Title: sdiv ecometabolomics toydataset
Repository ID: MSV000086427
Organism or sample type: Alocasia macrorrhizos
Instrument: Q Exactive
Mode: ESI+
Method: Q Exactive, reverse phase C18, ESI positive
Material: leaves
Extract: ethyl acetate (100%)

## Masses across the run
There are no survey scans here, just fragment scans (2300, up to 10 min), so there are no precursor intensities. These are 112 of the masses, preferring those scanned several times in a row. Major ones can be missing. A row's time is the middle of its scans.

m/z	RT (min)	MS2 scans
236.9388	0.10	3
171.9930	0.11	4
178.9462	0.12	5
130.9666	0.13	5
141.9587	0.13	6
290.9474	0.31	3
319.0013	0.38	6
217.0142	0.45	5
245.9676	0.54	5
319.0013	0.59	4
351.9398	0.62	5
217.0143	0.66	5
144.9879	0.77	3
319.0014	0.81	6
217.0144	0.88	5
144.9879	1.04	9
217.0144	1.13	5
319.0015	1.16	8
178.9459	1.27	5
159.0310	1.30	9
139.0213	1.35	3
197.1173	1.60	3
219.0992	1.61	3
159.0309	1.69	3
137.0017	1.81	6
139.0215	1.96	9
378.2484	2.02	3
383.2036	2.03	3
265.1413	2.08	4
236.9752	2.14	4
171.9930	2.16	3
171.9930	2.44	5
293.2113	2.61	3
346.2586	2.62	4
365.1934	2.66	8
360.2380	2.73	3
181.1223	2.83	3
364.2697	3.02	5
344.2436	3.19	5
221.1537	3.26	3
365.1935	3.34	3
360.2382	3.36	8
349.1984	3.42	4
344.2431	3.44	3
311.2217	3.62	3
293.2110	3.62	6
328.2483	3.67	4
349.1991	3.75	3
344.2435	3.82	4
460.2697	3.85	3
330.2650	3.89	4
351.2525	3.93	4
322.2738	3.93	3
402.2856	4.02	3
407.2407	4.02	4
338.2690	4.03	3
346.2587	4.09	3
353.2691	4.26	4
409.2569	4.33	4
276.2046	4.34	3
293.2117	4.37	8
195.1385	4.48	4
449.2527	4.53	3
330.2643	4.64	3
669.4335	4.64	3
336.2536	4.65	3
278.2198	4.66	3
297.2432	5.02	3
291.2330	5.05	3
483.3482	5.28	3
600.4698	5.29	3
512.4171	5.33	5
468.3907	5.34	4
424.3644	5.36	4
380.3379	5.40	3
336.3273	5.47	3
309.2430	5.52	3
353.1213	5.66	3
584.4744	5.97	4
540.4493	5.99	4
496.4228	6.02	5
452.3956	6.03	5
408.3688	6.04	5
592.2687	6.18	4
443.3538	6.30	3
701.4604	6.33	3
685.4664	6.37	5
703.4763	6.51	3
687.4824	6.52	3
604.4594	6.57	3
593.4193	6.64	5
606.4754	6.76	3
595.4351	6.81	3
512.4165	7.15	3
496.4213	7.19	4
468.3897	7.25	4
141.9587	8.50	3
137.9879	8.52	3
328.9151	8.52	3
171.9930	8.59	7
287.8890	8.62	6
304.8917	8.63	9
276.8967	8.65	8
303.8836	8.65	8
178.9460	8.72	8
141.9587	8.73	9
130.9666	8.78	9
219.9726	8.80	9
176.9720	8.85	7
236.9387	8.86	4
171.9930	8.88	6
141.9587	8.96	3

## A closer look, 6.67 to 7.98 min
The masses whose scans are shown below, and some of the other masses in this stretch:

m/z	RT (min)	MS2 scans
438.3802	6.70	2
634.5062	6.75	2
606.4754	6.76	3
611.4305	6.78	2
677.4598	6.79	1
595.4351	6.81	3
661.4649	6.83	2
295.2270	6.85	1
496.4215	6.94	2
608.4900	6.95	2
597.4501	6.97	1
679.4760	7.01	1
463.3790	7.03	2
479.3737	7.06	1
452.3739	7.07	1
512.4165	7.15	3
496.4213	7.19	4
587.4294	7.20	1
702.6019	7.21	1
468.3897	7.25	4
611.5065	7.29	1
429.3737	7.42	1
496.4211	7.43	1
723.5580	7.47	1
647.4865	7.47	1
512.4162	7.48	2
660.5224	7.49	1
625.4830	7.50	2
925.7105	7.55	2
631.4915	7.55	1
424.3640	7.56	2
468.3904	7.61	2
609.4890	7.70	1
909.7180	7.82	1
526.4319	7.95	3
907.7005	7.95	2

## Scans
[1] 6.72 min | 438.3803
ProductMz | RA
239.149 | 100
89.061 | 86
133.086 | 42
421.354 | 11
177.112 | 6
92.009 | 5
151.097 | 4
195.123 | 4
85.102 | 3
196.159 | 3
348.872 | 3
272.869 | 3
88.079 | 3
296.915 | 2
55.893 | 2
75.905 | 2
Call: Ion C23H52NO6+, likely [M+NH4]+ of C23H48O6; structure open. Confidence 0.96.
Peaks: 239.149 C10H23O6+ | 421.354 C23H49O6+ (NH3 lost)

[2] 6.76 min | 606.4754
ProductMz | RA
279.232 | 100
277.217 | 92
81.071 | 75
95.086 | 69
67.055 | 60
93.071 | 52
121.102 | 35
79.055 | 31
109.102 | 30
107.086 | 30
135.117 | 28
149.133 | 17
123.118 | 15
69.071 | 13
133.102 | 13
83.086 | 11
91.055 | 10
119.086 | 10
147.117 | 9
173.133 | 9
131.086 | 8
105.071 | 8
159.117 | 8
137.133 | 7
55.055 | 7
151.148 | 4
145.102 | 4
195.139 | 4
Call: Best ion formula, uncertain: C36H64NO6+. Another ion of the same compound would help confirm this. Confidence 0.62.
Peaks: 55.055 C4H7+ | 67.055 C5H7+ | 69.071 C5H9+ | 79.055 C6H7+ | 81.071 C6H9+ | 83.086 C6H11+ | 91.055 C7H7+ | 93.071 C7H9+ | 95.086 C7H11+ | 105.071 C8H9+ | 107.086 C8H11+ | 109.102 C8H13+ | 119.086 C9H11+ | 121.102 C9H13+ | 123.118 C9H15+ | 131.086 C10H11+ | 133.102 C10H13+ | 135.117 C10H15+ | 137.133 C10H17+ | 147.117 C11H15+ | 149.133 C11H17+ | 159.117 C12H15+ | 173.133 C13H17+ | 277.217 C18H29O2+ | 279.232 C18H31O2+

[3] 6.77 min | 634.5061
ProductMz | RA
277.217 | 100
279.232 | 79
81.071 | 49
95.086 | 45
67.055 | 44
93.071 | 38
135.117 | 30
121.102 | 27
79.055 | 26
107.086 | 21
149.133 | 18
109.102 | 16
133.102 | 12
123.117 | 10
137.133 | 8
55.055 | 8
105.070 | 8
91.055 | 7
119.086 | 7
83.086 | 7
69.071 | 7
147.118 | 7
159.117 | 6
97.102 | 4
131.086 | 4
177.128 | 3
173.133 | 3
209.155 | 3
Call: Ion C38H68NO6+, likely [M+NH4]+ of C38H64O6; structure open. Confidence 0.96.
Peaks: 55.055 C4H7+ | 67.055 C5H7+ | 69.071 C5H9+ | 79.055 C6H7+ | 81.071 C6H9+ | 83.086 C6H11+ | 91.055 C7H7+ | 93.071 C7H9+ | 95.086 C7H11+ | 105.070 C8H9+ | 107.086 C8H11+ | 109.102 C8H13+ | 119.086 C9H11+ | 121.102 C9H13+ | 123.117 C9H15+ | 133.102 C10H13+ | 135.117 C10H15+ | 137.133 C10H17+ | 147.118 C11H15+ | 149.133 C11H17+ | 159.117 C12H15+ | 277.217 C18H29O2+ | 279.232 C18H31O2+

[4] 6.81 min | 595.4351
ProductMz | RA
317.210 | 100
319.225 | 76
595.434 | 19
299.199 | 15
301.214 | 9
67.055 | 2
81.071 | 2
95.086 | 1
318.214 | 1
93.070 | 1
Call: Ion C36H60NaO5+, likely [M+Na]+ of C36H60O5; structure open. Confidence 0.82.
Peaks: 299.199 C18H28NaO2+ | 301.214 C18H30NaO2+ | 317.210 C18H30NaO3+ | 319.225 C18H32NaO3+ | 595.434 C36H60NaO5+ (precursor)

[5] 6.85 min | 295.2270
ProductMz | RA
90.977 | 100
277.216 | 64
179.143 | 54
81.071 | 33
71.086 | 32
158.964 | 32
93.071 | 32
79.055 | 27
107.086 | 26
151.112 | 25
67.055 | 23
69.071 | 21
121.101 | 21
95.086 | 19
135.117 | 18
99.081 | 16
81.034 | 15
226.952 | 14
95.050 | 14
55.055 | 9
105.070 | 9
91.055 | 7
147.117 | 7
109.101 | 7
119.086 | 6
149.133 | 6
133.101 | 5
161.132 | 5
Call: Ion C18H31O3+, likely [M+H]+ of C18H30O3; structure open. Confidence 0.81.
Peaks: 55.055 C4H7+ | 67.055 C5H7+ | 69.071 C5H9+ | 71.086 C5H11+ | 79.055 C6H7+ | 81.034 C5H5O+ | 81.071 C6H9+ | 91.055 C7H7+ | 93.071 C7H9+ | 95.050 C6H7O+ | 95.086 C7H11+ | 99.081 C6H11O+ | 105.070 C8H9+ | 107.086 C8H11+ | 109.101 C8H13+ | 119.086 C9H11+ | 121.101 C9H13+ | 133.101 C10H13+ | 135.117 C10H15+ | 147.117 C11H15+ | 149.133 C11H17+ | 151.112 C10H15O+ | 161.132 C12H17+ | 179.143 C12H19O+ | 277.216 C18H29O2+ (H2O lost)

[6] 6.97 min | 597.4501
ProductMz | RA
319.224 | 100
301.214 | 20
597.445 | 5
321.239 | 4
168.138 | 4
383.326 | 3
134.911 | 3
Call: Tentative formulas, best first: C33H61N2O7+, score 0.14.

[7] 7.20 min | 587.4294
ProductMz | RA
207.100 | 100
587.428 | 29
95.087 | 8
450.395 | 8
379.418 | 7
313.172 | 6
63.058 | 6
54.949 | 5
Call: Best ion formula, uncertain: C34H60NaO6+. Another ion of the same compound would help confirm this. Confidence 0.66.
Peaks: 95.087 C7H11+ | 207.100 C10H16NaO3+ | 587.428 C34H60NaO6+ (precursor)

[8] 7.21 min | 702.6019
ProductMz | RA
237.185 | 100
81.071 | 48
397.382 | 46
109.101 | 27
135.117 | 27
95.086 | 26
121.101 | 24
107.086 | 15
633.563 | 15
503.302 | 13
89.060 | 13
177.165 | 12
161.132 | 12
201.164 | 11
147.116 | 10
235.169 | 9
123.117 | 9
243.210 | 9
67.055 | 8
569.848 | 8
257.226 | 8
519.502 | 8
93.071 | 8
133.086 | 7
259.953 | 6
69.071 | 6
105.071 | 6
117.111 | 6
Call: Best ion formula, uncertain: C44H80NO5+. Confidence 0.55.
Structure candidates for C44H76O5 [M+NH4]+, most likely first: Iristectorene B, CCCCCCCCCCCCCC(=O)OCCCC1C(=C(C)C=O)CCC(C)(O)C1(C)CCC=C(C)C(O)CC=C(C)CCC=C(C)C, p=14% | other, p=86%
Peaks: 67.055 C5H7+ | 69.071 C5H9+ | 81.071 C6H9+ | 93.071 C7H9+ | 95.086 C7H11+ | 105.071 C8H9+ | 107.086 C8H11+ | 109.101 C8H13+ | 121.101 C9H13+ | 123.117 C9H15+ | 135.117 C10H15+ | 147.116 C11H15+ | 177.165 C13H21+ | 201.164 C15H21+ | 235.169 C15H23O2+ | 237.185 C15H25O2+ | 257.226 C19H29+ | 397.382 C29H49+

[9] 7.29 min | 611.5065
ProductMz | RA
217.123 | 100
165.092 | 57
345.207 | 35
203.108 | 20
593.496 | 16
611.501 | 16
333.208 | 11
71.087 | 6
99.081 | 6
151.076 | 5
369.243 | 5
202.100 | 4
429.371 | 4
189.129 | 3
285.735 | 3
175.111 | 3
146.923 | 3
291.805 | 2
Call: Best ion formula, uncertain: C40H67O4+. Confidence 0.59.
Peaks: 71.087 C5H11+ | 99.081 C6H11O+ | 151.076 C9H11O2+ | 165.092 C10H13O2+ | 203.108 C13H15O2+ | 217.123 C14H17O2+ | 333.208 C20H29O4+ | 345.207 C21H29O4+ | 369.243 C24H33O3+ | 593.496 C40H65O3+ (H2O lost) | 611.501 C40H67O4+ (precursor)

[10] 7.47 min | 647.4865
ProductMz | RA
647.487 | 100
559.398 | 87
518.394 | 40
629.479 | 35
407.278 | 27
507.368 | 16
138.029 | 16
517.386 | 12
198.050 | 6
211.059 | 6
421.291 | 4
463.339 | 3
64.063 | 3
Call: Ion C37H68NaO7+, likely [M+Na]+ of C37H68O7; structure open. This scan alone may not settle the call. Confidence 0.72.
Structure candidates for C37H68O7 [M+Na]+, most likely first: Squamoxinone, CCCCCCCCCCCCC(O)C1CCC(C(O)CCCCCC(O)CCCCCCC2CC(CC(C)=O)C(=O)O2)O1, p=9% | Dihydrobullatacin, CCCCCCCCCCC(O)C1CCC(C2CCC(C(O)CCCCCCCCCCC(O)CC3CC(C)OC3=O)O2)O1, p=5% | CCCCCCCCCCCCCCC(O)C1CCC(C(O)CCCCC(O)CCCCCC2CC(CC(C)=O)C(=O)O2)O1, p=5% | CCCCCCCCCCC(O)C1CCC(C2CCC(C(O)CCCCCCCCCCC3CC(CC(C)O)C(=O)O3)O2)O1, p=4% | other, p=77%
Peaks: 211.059 C8H12NaO5+ | 421.291 C23H42NaO5+ | 463.339 C26H48NaO5+ | 517.386 C30H54NaO5+ | 559.398 C32H56NaO6+ (C5H12O lost) | 629.479 C37H66NaO6+ (H2O lost) | 647.487 C37H68NaO7+ (precursor)

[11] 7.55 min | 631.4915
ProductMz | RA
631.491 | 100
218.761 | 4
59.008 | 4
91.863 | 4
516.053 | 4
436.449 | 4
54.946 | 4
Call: Composition C37H68NaO6+; not identified further. Another ion of the same compound would help confirm this.

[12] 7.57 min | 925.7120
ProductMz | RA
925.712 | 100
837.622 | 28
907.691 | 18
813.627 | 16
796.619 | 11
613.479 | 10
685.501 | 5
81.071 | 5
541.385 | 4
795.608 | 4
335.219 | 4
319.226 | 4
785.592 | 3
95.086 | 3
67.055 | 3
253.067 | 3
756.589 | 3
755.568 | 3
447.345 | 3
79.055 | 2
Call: Low-mass fragments fit 95.086 C7H11+, 81.071 C6H9+, 79.055 C6H7+, 67.055 C5H7+.

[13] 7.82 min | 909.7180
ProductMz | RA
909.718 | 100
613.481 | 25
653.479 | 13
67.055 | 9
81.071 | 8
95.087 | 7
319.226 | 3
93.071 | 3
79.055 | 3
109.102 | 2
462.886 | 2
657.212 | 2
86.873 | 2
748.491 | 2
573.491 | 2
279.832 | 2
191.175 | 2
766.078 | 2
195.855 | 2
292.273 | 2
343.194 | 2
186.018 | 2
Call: Best ion formula, uncertain: C55H98NaO8+.
Peaks: 67.055 C5H7+ | 79.055 C6H7+ | 81.071 C6H9+ | 93.071 C7H9+ | 95.087 C7H11+ | 109.102 C8H13+ | 343.194 C21H27O4+ | 653.479 C39H66NaO6+ | 909.718 C55H98NaO8+ (precursor)

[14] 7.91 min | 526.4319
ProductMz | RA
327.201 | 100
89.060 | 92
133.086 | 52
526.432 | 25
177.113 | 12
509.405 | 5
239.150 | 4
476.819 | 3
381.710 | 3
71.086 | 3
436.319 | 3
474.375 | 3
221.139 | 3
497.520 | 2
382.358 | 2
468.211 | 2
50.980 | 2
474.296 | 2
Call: Ion C27H60NO8+, likely [M+NH4]+ of C27H56O8; structure open. Confidence 0.89.
Peaks: 327.201 C14H31O8+ | 509.405 C27H57O8+ (NH3 lost) | 526.432 C27H60NO8+ (precursor)

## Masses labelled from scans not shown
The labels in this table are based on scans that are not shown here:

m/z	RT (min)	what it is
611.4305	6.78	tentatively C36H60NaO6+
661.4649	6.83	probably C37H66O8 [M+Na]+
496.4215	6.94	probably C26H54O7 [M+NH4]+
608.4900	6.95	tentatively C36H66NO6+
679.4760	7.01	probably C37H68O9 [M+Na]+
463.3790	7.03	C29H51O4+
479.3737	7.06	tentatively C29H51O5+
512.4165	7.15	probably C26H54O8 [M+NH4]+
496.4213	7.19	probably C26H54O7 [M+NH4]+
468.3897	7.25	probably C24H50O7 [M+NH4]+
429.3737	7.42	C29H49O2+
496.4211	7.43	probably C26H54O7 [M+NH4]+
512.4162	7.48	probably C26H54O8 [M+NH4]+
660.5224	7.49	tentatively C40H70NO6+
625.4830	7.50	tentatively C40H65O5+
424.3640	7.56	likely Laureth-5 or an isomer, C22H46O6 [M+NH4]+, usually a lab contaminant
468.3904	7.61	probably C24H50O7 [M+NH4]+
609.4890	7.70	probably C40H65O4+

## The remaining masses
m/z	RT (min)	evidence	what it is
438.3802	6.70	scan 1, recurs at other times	probably C23H48O6 [M+NH4]+ (perhaps background, or a peak's tail)
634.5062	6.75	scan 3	probably C38H64O6 [M+NH4]+
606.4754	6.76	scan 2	tentatively C36H64NO6+
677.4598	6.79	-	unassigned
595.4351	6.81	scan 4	probably C36H60O5 [M+Na]+
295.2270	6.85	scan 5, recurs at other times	probably C18H30O3 [M+H]+ (perhaps background, or a peak's tail)
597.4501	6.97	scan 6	unassigned
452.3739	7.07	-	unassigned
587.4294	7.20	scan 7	tentatively C34H60NaO6+
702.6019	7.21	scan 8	tentatively C44H80NO5+
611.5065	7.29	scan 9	tentatively C40H67O4+
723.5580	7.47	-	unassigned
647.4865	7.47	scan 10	probably C37H68O7 [M+Na]+
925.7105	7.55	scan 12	unassigned
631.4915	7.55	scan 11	probably C37H68NaO6+
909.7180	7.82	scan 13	tentatively C55H98NaO8+
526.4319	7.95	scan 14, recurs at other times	probably C27H56O8 [M+NH4]+ (perhaps background, or a peak's tail)
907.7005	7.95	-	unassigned